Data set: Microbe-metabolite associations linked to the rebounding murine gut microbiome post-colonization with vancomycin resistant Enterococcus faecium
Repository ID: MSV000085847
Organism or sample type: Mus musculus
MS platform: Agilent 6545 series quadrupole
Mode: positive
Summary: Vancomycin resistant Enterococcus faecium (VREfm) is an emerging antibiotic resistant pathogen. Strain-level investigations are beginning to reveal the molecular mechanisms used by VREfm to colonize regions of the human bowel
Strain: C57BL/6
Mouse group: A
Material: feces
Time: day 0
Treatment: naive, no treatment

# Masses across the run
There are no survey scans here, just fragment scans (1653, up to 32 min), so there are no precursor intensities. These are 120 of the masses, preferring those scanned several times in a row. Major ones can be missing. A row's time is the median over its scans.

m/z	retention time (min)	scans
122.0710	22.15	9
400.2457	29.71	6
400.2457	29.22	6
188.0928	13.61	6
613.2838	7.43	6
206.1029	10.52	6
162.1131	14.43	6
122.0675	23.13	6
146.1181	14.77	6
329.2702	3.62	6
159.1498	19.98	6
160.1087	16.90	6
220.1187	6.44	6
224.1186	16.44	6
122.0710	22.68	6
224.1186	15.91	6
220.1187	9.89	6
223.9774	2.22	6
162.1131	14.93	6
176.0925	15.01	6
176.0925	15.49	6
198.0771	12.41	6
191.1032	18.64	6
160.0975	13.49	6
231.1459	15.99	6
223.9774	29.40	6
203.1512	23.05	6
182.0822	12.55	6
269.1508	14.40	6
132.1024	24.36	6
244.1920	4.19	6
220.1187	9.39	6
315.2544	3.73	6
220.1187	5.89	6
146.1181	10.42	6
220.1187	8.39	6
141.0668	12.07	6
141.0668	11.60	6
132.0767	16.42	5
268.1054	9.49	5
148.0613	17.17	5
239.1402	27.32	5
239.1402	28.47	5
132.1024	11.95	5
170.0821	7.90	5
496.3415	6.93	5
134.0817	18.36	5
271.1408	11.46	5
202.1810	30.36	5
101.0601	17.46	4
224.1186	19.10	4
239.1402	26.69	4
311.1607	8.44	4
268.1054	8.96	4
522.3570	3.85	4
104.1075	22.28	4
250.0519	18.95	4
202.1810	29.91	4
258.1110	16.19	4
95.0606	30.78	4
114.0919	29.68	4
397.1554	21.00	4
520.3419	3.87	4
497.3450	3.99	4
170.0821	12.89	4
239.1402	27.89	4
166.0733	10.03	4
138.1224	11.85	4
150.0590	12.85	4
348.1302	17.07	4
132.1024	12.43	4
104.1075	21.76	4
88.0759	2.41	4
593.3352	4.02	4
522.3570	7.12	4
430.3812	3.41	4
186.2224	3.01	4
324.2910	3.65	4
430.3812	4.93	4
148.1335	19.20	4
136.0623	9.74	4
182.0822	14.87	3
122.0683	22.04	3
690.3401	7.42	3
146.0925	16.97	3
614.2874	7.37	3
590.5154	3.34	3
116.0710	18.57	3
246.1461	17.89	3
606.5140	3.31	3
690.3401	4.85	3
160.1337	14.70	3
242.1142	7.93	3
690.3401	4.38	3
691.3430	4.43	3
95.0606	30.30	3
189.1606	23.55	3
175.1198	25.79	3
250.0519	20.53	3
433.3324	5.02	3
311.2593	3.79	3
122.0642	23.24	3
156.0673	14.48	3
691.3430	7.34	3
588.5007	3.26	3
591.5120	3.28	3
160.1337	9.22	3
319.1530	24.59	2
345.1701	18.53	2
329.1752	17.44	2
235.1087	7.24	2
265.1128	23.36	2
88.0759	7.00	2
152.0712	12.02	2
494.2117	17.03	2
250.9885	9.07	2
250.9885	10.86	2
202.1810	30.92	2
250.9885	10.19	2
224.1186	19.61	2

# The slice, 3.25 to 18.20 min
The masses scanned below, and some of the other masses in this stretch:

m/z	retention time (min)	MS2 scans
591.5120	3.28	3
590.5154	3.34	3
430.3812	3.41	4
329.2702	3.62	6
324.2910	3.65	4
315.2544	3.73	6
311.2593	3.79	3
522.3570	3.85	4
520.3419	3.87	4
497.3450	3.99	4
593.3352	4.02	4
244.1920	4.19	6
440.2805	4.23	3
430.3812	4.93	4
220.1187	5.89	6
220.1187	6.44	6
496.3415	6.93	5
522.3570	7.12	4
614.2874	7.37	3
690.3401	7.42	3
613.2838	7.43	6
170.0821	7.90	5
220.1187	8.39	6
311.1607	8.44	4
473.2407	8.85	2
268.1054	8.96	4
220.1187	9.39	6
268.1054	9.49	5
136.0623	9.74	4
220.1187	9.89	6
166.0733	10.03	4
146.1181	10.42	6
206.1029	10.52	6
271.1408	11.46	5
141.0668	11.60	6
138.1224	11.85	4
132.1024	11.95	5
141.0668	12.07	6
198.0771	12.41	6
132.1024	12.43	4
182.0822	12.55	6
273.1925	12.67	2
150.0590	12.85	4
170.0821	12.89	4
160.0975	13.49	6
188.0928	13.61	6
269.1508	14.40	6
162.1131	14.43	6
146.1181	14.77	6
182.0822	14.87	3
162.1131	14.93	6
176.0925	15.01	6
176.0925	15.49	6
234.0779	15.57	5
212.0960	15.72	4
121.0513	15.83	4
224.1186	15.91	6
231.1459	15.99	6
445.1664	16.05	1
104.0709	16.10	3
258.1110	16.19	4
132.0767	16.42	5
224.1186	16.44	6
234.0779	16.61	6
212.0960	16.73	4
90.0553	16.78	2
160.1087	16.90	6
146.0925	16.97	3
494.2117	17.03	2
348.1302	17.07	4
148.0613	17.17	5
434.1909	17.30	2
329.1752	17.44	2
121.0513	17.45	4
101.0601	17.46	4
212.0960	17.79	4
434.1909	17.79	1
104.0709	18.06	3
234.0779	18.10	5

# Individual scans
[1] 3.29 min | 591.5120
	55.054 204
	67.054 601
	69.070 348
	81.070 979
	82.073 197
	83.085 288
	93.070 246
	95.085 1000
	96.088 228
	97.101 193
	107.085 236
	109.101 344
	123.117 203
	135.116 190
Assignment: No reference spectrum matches. Formula: undetermined. Low-mass fragments fit 123.117 C9H15+, 109.101 C8H13+, 97.101 C7H13+, 95.085 C7H11+, 93.070 C7H9+, 83.085 C6H11+, 81.070 C6H9+, 69.070 C5H9+, 67.054 C5H7+, 55.054 C4H7+.

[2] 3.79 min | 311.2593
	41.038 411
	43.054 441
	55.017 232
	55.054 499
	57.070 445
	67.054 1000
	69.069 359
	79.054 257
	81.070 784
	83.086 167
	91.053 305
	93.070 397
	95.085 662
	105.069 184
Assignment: A weak lead: FA 18:2;O methyl ester, C19H34O3, [M+H]+.
Fragment ions:
m/z 105.069 C8H9+
m/z 95.085 C7H11+
m/z 93.070 C7H9+
m/z 91.053 C7H7+
m/z 83.086 C6H11+
m/z 81.070 C6H9+
m/z 79.054 C6H7+
m/z 69.069 C5H9+
m/z 67.054 C5H7+
m/z 57.070 C4H9+
m/z 55.054 C4H7+
m/z 55.017 C3H3O+
m/z 43.054 C3H7+
m/z 41.038 C3H5+

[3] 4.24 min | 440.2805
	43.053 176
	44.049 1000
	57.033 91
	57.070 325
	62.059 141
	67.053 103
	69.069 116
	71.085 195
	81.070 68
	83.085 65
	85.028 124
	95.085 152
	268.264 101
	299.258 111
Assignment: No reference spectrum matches. Candidate ion formulas, none certain: C27H38NO4+ 0.74. Top candidate: [M+H]+ of C27H37NO4. If C27H38NO4+: assigned ions: 95.085 C7H11+, 85.028 C4H5O2+, 83.085 C6H11+, 81.070 C6H9+, 71.085 C5H11+, 69.069 C5H9+, 67.053 C5H7+, 62.059 C2H8NO+, 57.070 C4H9+, 57.033 C3H5O+, 44.049 C2H6N+, 43.053 C3H7+.

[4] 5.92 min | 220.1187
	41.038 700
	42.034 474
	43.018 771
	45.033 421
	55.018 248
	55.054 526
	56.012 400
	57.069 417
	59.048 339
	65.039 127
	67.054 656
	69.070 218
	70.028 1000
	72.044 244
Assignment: Likely pantothenic acid, CC(C)(CO)C(O)C(=O)NCCC(=O)O (C9H17NO5, [M+H]+).
Possible structures for C9H17NO5 [M+H]+ (probability):
0.84 pantothenic acid, CC(C)(CO)C(O)C(=O)NCCC(=O)O
0.03 3-[(3,5-dihydroxy-3-methylpentanoyl)amino]propanoic acid, CC(O)(CCO)CC(=O)NCCC(=O)O
0.13 something else
Fragment ions:
m/z 72.044 C3H6NO+ (loss of C6H12O4)
m/z 70.028 C3H4NO+ (loss of C6H14O4)
m/z 69.070 C5H9+ (loss of C4H9NO5)
m/z 67.054 C5H7+ (loss of C4H11NO5)
m/z 65.039 C5H5+
m/z 59.048 C3H7O+ (loss of C6H11NO4)
m/z 57.069 C4H9+ (loss of C5H9NO5)
m/z 56.012 C2H2NO+ (loss of C7H16O4)
m/z 55.054 C4H7+ (loss of C5H11NO5)
m/z 55.018 C3H3O+ (loss of C6H15NO4)
m/z 45.033 C2H5O+ (loss of C7H13NO4)
m/z 43.018 C2H3O+ (loss of C7H15NO4)
m/z 42.034 C2H4N+ (loss of C7H14O5)
m/z 41.038 C3H5+ (loss of C6H13NO5)

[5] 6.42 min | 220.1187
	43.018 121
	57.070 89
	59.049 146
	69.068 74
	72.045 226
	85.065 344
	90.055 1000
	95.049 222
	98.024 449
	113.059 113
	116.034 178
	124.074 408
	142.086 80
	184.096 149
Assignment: Likely pantothenic acid, CC(C)(CO)C(O)C(=O)NCCC(=O)O (C9H17NO5, [M+H]+).
Possible structures for C9H17NO5 [M+H]+ (probability):
0.84 pantothenic acid, CC(C)(CO)C(O)C(=O)NCCC(=O)O
0.16 something else
Fragment ions:
m/z 184.096 C9H14NO3+ (loss of 2 H2O)
m/z 142.086 C7H12NO2+ (loss of C2H6O3)
m/z 116.034 C4H6NO3+ (loss of C5H12O2)
m/z 113.059 C6H9O2+ (loss of C3H9NO3)
m/z 98.024 C4H4NO2+
m/z 95.049 C6H7O+
m/z 90.055 C3H8NO2+ (loss of C6H10O3)
m/z 85.065 C5H9O+ (loss of C4H9NO4)
m/z 72.045 C3H6NO+ (loss of C6H12O4)
m/z 59.049 C3H7O+ (loss of C6H11NO4)
m/z 57.070 C4H9+ (loss of C5H9NO5)
m/z 43.018 C2H3O+ (loss of C7H15NO4)

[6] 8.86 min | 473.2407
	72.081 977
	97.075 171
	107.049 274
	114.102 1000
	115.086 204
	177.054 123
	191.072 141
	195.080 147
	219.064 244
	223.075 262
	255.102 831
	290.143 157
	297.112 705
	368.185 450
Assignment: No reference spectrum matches. Candidate ion formulas, none certain: C24H33N4O6+ 0.12. Low-mass fragments fit 115.086 C5H11N2O+, 114.102 C5H12N3+, 107.049 C7H7O+, 72.081 C4H10N+.

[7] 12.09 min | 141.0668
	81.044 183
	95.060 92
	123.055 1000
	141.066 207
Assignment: Tentatively imidazole propionate, O=C(O)CCc1c[nH]cn1 (C6H8N2O2, [M+H]+). Likely class: Azoles.
Possible structures for C6H8N2O2 [M+H]+ (probability):
0.53 imidazole propionate, O=C(O)CCc1c[nH]cn1
0.05 2-(1,2-dihydropyrazin-2-yl)acetic acid, O=C(O)CC1C=NC=CN1
0.42 something else
Fragment ions:
m/z 141.066 precursor
m/z 123.055 C6H7N2O+ (loss of H2O)
m/z 95.060 C5H7N2+ (loss of CH2O2)
m/z 81.044 C4H5N2+ (loss of C2H4O2)

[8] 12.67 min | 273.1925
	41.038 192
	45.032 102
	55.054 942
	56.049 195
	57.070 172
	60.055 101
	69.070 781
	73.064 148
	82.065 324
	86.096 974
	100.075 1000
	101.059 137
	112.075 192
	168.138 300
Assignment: Likely formula C12H24N4O3 ([M+H]+, ion C12H25N4O3+). Likely class: Carboxylic acids and derivatives. This scan alone may not settle the call.
Possible structures for C12H24N4O3 [M+H]+ (probability):
0.16 CCC(C)C(NC(=O)CCCCNC(=N)N)C(=O)O (in silico)
0.04 CC(C)CC(NC(=O)CCCCNC(=N)N)C(=O)O (in silico)
0.80 something else
Fragment ions:
m/z 168.138 C10H18NO+ (loss of C2H7N3O2)
m/z 112.075 C6H10NO+ (loss of C6H15N3O2)
m/z 101.059 C5H9O2+ (loss of C7H16N4O)
m/z 100.075 C5H10NO+ (loss of C7H15N3O2)
m/z 86.096 C5H12N+ (loss of C7H13N3O3)
m/z 82.065 C5H8N+ (loss of C7H17N3O3)
m/z 73.064 C4H9O+
m/z 69.070 C5H9+
m/z 57.070 C4H9+
m/z 56.049 C3H6N+
m/z 55.054 C4H7+
m/z 41.038 C3H5+

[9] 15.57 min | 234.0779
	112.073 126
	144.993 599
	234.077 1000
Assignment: Likely formula C7H17NO4S ([M+Na]+, ion C7H17NNaO4S+). Likely class: Organic sulfonic acids and derivatives.
Possible structures for C7H17NO4S [M+Na]+ (probability):
0.54 C[N+](C)(CCO)CCCS(=O)(=O)[O-]
0.46 something else
Fragment ions:
m/z 234.077 precursor
m/z 144.993 C3H6NaO3S+ (loss of C4H11NO)
m/z 112.073 C4H11NNaO+ (loss of C3H6O3S)

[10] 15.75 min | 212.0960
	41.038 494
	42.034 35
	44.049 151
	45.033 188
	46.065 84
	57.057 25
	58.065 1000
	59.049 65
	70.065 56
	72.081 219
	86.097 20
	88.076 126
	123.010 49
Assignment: Likely C[N+](C)(CCO)CCCS(=O)(=O)[O-] (C7H18NO4S, [M]+). Likely class: Organic sulfonic acids and derivatives.
Possible structures for C7H17NO4S [M]+ (probability):
0.81 C[N+](C)(CCO)CCCS(=O)(=O)[O-]
0.19 something else
Fragment ions:
m/z 123.010 C3H7O3S+ (loss of C4H11NO)
m/z 88.076 C4H10NO+ (loss of C3H8O3S)
m/z 72.081 C4H10N+ (loss of C3H8O4S)
m/z 70.065 C4H8N+
m/z 59.049 C3H7O+ (loss of C4H11NO3S)
m/z 58.065 C3H8N+ dimethyliminium
m/z 46.065 C2H8N+ (loss of C5H10O4S)
m/z 45.033 C2H5O+ (loss of C5H13NO3S)
m/z 44.049 C2H6N+ (loss of C5H12O4S)
m/z 41.038 C3H5+

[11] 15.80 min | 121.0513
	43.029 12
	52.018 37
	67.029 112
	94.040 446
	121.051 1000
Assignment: Likely Purine, c1ncc2nc[nH]c2n1 (C5H4N4, [M+H]+).
Possible structures for C5H4N4 [M+H]+ (probability):
0.86 Purine, c1ncc2nc[nH]c2n1
0.14 something else
Fragment ions:
m/z 121.051 precursor
m/z 94.040 C4H4N3+ (loss of HCN)
m/z 67.029 C3H3N2+ (loss of C2H2N2)
m/z 52.018 C3H2N+ (loss of C2H3N3)

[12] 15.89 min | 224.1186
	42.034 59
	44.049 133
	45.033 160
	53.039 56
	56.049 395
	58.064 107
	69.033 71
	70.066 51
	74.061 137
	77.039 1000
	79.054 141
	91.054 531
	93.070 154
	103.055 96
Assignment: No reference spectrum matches. Candidate ion formulas, none certain: C14H14N3+ 0.09. Low-mass fragments fit 91.054 C7H7+, 77.039 C6H5+, 56.049 C3H6N+, 53.039 C4H5+, 44.049 C2H6N+, 42.034 C2H4N+. Commonly read as 91.054 (benzyl or tropylium), though other structures fit.

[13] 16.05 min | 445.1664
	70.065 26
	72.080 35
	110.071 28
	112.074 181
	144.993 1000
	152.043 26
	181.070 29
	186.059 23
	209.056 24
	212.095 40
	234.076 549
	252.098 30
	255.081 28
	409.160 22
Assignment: Tentative composition C14H34N2NaO8S2+.
Fragment ions:
m/z 112.074 C4H11NNaO+

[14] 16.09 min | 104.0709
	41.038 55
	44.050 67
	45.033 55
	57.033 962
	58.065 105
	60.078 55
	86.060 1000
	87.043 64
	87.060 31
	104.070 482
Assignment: Tentatively 3-aminoisobutanoic acid, CC(CN)C(=O)O or a related isomer (C4H9NO2, [M+H]+).
Possible structures for C4H9NO2 [M+H]+ (probability):
0.39 3-aminoisobutanoic acid, CC(CN)C(=O)O
0.61 something else
Fragment ions:
m/z 104.070 precursor
m/z 87.043 C4H7O2+ (loss of NH3)
m/z 86.060 C4H8NO+ (loss of H2O)
m/z 58.065 C3H8N+ (loss of CH2O2)
m/z 57.033 C3H5O+ (loss of CH5NO)
m/z 45.033 C2H5O+ (loss of C2H5NO)
m/z 44.050 C2H6N+ (loss of C2H4O2)
m/z 41.038 C3H5+ (loss of CH5NO2)

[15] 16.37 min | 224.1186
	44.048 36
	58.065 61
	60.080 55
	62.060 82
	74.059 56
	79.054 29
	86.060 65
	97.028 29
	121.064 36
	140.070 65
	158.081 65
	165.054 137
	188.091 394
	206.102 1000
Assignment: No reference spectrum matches. Formula: undetermined. Low-mass fragments fit 60.080 C3H10N+, 58.065 C3H8N+.

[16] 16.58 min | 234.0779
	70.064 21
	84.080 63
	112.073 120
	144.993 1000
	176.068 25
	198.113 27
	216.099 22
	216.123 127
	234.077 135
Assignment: Likely formula C7H17NO4S ([M+Na]+, ion C7H17NNaO4S+). Likely class: Organic sulfonic acids and derivatives. This scan alone may not settle the call.
Possible structures for C7H17NO4S [M+Na]+ (probability):
0.48 C[N+](C)(CCO)CCCS(=O)(=O)[O-]
0.52 something else
Fragment ions:
m/z 234.077 precursor
m/z 144.993 C3H6NaO3S+ (loss of C4H11NO)
m/z 112.073 C4H11NNaO+ (loss of C3H6O3S)
m/z 84.080 C5H10N+

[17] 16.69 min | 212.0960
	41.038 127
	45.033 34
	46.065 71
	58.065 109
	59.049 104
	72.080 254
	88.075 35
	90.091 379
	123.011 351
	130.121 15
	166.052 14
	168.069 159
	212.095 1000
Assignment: Ion formula C7H18NO4S+; adduct and structure open. Likely class: Organic sulfonic acids and derivatives.
Fragment ions:
m/z 212.095 precursor
m/z 168.069 C5H14NO3S+ (loss of C2H4O)
m/z 123.011 C3H7O3S+ (loss of C4H11NO)
m/z 90.091 C4H12NO+ (loss of C3H6O3S)
m/z 88.075 C4H10NO+ (loss of C3H8O3S)
m/z 72.080 C4H10N+ (loss of C3H8O4S)
m/z 59.049 C3H7O+ (loss of C4H11NO3S)
m/z 58.065 C3H8N+ (loss of C4H10O4S)
m/z 46.065 C2H8N+ (loss of C5H10O4S)
m/z 45.033 C2H5O+ (loss of C5H13NO3S)
m/z 41.038 C3H5+

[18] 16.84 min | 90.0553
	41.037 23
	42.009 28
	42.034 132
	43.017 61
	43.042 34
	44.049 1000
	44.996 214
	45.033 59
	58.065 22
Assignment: Likely formula C3H7NO2 ([M+H]+, ion C3H8NO2+). Likely class: Carboxylic acids and derivatives.
Possible structures for C3H7NO2 [M+H]+ (probability):
0.48 Alanine, CC(N)C(=O)O
0.10 Sarcosine, CNCC(=O)O
0.05 beta-Alanine, NCCC(=O)O
0.37 something else
Fragment ions:
m/z 45.033 C2H5O+ (loss of CH3NO)
m/z 44.996 CHO2+ (loss of C2H7N)
m/z 44.049 C2H6N+ (loss of CH2O2)
m/z 43.017 C2H3O+ (loss of CH5NO)
m/z 42.034 C2H4N+ (loss of CH4O2)

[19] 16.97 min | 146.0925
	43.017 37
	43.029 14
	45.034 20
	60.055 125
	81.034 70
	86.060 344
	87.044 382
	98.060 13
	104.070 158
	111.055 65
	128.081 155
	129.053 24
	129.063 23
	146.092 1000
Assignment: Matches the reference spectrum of 4-guanidinobutanoic acid. Formula C5H11N3O2, ion [M+H]+, structure N=C(N)NCCCC(=O)O. Compound class: Carboxylic acids and derivatives.
Fragment ions:
m/z 146.092 precursor
m/z 128.081 C5H10N3O+ (loss of H2O)
m/z 111.055 C5H7N2O+ (loss of H2O + NH3)
m/z 104.070 C4H10NO2+ (loss of CH2N2)
m/z 87.044 C4H7O2+ (loss of CH5N3)
m/z 86.060 C4H8NO+ (loss of CH4N2O)
m/z 45.034 C2H5O+ (loss of C3H7N3O)
m/z 43.017 C2H3O+ (loss of C3H9N3O)

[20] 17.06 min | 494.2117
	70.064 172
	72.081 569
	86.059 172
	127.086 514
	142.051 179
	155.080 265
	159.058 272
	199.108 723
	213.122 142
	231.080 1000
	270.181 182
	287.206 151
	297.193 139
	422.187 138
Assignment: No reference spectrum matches. Formula: undetermined. Low-mass fragments fit 127.086 C6H11N2O+, 72.081 C4H10N+.

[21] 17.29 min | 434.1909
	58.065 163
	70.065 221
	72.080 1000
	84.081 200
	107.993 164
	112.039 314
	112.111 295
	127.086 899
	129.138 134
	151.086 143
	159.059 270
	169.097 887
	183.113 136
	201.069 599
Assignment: Likely formula C17H31N5O4S2 ([M+H]+, ion C17H32N5O4S2+).
Fragment ions:
m/z 183.113 C9H15N2O2+
m/z 169.097 C8H13N2O2+
m/z 159.059 C6H11N2OS+
m/z 151.086 C8H11N2O+
m/z 129.138 C7H17N2+
m/z 127.086 C6H11N2O+
m/z 112.111 C7H14N+
m/z 112.039 C5H6NO2+
m/z 107.993 C2H6NS2+
m/z 84.081 C5H10N+
m/z 72.080 C4H10N+
m/z 70.065 C4H8N+
m/z 58.065 C3H8N+

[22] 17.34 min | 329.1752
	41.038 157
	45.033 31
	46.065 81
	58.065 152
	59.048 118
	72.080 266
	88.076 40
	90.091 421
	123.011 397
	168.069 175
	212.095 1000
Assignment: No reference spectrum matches. Formula: undetermined. Low-mass fragments fit 90.091 C4H12NO+, 72.080 C4H10N+, 58.065 C3H8N+, 46.065 C2H8N+, 41.038 C3H5+.

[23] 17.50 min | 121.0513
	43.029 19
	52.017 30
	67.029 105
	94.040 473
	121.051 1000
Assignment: Likely Purine, c1ncc2nc[nH]c2n1 (C5H4N4, [M+H]+).
Possible structures for C5H4N4 [M+H]+ (probability):
0.86 Purine, c1ncc2nc[nH]c2n1
0.14 something else
Fragment ions:
m/z 121.051 precursor
m/z 94.040 C4H4N3+ (loss of HCN)
m/z 67.029 C3H3N2+ (loss of C2H2N2)
m/z 52.017 C3H2N+ (loss of C2H3N3)

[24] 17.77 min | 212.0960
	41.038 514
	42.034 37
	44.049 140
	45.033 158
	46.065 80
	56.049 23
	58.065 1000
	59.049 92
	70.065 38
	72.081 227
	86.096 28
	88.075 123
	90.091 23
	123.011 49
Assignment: Likely C[N+](C)(CCO)CCCS(=O)(=O)[O-] (C7H18NO4S, [M]+). Likely class: Organic sulfonic acids and derivatives.
Possible structures for C7H17NO4S [M]+ (probability):
0.81 C[N+](C)(CCO)CCCS(=O)(=O)[O-]
0.19 something else
Fragment ions:
m/z 123.011 C3H7O3S+ (loss of C4H11NO)
m/z 88.075 C4H10NO+ (loss of C3H8O3S)
m/z 72.081 C4H10N+ (loss of C3H8O4S)
m/z 59.049 C3H7O+ (loss of C4H11NO3S)
m/z 58.065 C3H8N+ dimethyliminium
m/z 46.065 C2H8N+ (loss of C5H10O4S)
m/z 45.033 C2H5O+ (loss of C5H13NO3S)
m/z 44.049 C2H6N+ (loss of C5H12O4S)
m/z 41.038 C3H5+

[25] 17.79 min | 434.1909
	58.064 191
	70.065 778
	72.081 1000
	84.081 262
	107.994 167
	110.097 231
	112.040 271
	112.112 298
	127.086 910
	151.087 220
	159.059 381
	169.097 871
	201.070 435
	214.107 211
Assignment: Tentative composition C17H32N5O4S2+.
Fragment ions:
m/z 214.107 C10H16NO4+
m/z 169.097 C8H13N2O2+
m/z 159.059 C6H11N2OS+
m/z 151.087 C8H11N2O+
m/z 127.086 C6H11N2O+
m/z 112.112 C7H14N+
m/z 112.040 C5H6NO2+
m/z 110.097 C7H12N+
m/z 107.994 C2H6NS2+
m/z 84.081 C5H10N+
m/z 72.081 C4H10N+
m/z 70.065 C4H8N+

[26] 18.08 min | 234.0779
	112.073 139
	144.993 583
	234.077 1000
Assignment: Likely formula C7H17NO4S ([M+Na]+, ion C7H17NNaO4S+). Likely class: Organic sulfonic acids and derivatives.
Possible structures for C7H17NO4S [M+Na]+ (probability):
0.54 C[N+](C)(CCO)CCCS(=O)(=O)[O-]
0.46 something else
Fragment ions:
m/z 234.077 precursor
m/z 144.993 C3H6NaO3S+ (loss of C4H11NO)
m/z 112.073 C4H11NNaO+ (loss of C3H6O3S)

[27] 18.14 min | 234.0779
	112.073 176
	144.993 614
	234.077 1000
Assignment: Likely formula C7H17NO4S ([M+Na]+, ion C7H17NNaO4S+). Likely class: Organic sulfonic acids and derivatives.
Possible structures for C7H17NO4S [M+Na]+ (probability):
0.54 C[N+](C)(CCO)CCCS(=O)(=O)[O-]
0.46 something else
Fragment ions:
m/z 234.077 precursor
m/z 144.993 C3H6NaO3S+ (loss of C4H11NO)
m/z 112.073 C4H11NNaO+ (loss of C3H6O3S)

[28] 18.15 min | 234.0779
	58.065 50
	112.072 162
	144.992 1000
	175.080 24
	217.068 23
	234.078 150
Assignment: Likely formula C7H17NO4S ([M+Na]+, ion C7H17NNaO4S+). Likely class: Organic sulfonic acids and derivatives.
Possible structures for C7H17NO4S [M+Na]+ (probability):
0.49 C[N+](C)(CCO)CCCS(=O)(=O)[O-]
0.51 something else
Fragment ions:
m/z 234.078 precursor
m/z 144.992 C3H6NaO3S+ (loss of C4H11NO)
m/z 112.072 C4H11NNaO+ (loss of C3H6O3S)
m/z 58.065 C3H8N+ (loss of C4H9NaO4S)

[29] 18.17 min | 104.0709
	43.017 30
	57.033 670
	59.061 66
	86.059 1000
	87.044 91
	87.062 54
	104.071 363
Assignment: Likely 3-aminoisobutanoic acid, CC(CN)C(=O)O (C4H9NO2, [M+H]+). Likely class: Carboxylic acids and derivatives. This scan alone may not settle the call.
Possible structures for C4H9NO2 [M+H]+ (probability):
0.86 3-aminoisobutanoic acid, CC(CN)C(=O)O
0.14 something else
Fragment ions:
m/z 104.071 precursor
m/z 87.044 C4H7O2+ (loss of NH3)
m/z 86.059 C4H8NO+ (loss of H2O)
m/z 57.033 C3H5O+ (loss of CH5NO)

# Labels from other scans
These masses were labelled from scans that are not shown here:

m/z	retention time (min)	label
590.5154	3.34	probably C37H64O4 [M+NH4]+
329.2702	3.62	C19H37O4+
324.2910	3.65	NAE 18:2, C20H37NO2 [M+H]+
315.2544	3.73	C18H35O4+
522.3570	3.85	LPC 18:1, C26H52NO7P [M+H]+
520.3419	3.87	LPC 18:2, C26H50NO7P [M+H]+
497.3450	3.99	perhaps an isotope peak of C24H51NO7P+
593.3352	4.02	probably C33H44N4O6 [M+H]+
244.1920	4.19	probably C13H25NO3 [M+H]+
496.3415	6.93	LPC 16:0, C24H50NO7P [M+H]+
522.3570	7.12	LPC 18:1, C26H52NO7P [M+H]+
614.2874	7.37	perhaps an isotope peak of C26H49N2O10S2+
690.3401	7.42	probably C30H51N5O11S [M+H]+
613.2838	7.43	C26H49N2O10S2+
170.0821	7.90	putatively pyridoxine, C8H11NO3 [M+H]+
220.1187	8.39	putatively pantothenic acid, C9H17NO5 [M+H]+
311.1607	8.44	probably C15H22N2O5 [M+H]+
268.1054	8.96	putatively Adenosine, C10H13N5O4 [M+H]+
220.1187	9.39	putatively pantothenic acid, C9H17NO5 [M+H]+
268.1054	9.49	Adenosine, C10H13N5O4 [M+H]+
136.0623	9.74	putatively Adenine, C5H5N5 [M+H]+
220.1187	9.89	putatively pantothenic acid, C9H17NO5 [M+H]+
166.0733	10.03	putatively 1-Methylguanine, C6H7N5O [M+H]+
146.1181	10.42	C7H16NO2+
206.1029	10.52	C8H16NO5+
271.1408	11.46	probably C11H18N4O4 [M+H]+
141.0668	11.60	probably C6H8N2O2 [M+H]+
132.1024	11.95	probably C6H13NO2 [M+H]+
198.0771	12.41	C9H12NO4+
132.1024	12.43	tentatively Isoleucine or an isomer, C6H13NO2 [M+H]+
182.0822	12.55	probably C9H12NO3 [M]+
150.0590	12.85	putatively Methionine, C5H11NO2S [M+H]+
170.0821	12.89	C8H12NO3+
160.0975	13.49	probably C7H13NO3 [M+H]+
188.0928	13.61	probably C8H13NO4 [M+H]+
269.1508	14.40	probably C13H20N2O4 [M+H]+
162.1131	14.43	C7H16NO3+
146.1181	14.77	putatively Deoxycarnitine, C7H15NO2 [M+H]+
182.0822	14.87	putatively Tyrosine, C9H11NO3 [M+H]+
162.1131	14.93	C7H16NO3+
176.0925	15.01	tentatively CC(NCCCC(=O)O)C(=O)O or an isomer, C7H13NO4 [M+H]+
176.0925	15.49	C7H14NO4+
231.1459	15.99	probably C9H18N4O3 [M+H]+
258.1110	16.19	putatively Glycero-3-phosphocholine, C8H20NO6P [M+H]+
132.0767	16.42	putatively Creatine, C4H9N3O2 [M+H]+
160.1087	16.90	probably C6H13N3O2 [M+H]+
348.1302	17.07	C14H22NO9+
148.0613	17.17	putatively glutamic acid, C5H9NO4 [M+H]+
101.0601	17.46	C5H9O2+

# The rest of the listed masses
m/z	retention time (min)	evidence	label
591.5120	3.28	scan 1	unlabelled
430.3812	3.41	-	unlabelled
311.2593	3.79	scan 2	tentatively FA 18:2;O methyl ester, C19H34O3 [M+H]+
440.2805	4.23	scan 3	unlabelled
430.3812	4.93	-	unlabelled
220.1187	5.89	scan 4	likely pantothenic acid, C9H17NO5 [M+H]+
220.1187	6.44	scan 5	likely pantothenic acid, C9H17NO5 [M+H]+
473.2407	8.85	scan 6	unlabelled
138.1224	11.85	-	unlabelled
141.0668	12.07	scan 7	tentatively imidazole propionate, C6H8N2O2 [M+H]+
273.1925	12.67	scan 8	probably C12H24N4O3 [M+H]+
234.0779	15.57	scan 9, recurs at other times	probably C7H17NO4S [M+Na]+ (perhaps background, or a peak's tail)
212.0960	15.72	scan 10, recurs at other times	likely C[N+](C)(CCO)CCCS(=O)(=O)[O-], C7H18NO4S [M]+, usually a lab contaminant (perhaps background, or a peak's tail)
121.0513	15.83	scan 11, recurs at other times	likely Purine, C5H4N4 [M+H]+ (perhaps background, or a peak's tail)
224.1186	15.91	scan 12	unlabelled
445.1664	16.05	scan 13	tentatively C14H34N2NaO8S2+
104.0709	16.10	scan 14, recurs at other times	tentatively 3-aminoisobutanoic acid or an isomer, C4H9NO2 [M+H]+ (perhaps background, or a peak's tail)
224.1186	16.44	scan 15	unlabelled
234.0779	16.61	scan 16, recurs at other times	probably C7H17NO4S [M+Na]+ (perhaps background, or a peak's tail)
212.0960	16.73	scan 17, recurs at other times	C7H18NO4S+ (perhaps background, or a peak's tail)
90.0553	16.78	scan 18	probably C3H7NO2 [M+H]+
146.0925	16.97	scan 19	putatively 4-guanidinobutanoic acid, C5H11N3O2 [M+H]+
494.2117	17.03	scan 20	unlabelled
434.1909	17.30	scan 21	probably C17H31N5O4S2 [M+H]+
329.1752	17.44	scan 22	unlabelled
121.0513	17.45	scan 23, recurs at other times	likely Purine, C5H4N4 [M+H]+ (perhaps background, or a peak's tail)
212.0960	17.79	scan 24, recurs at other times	likely C[N+](C)(CCO)CCCS(=O)(=O)[O-], C7H18NO4S [M]+, usually a lab contaminant (perhaps background, or a peak's tail)
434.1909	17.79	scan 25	tentatively C17H32N5O4S2+
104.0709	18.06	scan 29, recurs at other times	likely 3-aminoisobutanoic acid, C4H9NO2 [M+H]+ (perhaps background, or a peak's tail)
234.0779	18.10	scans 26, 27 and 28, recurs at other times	probably C7H17NO4S [M+Na]+ (perhaps background, or a peak's tail)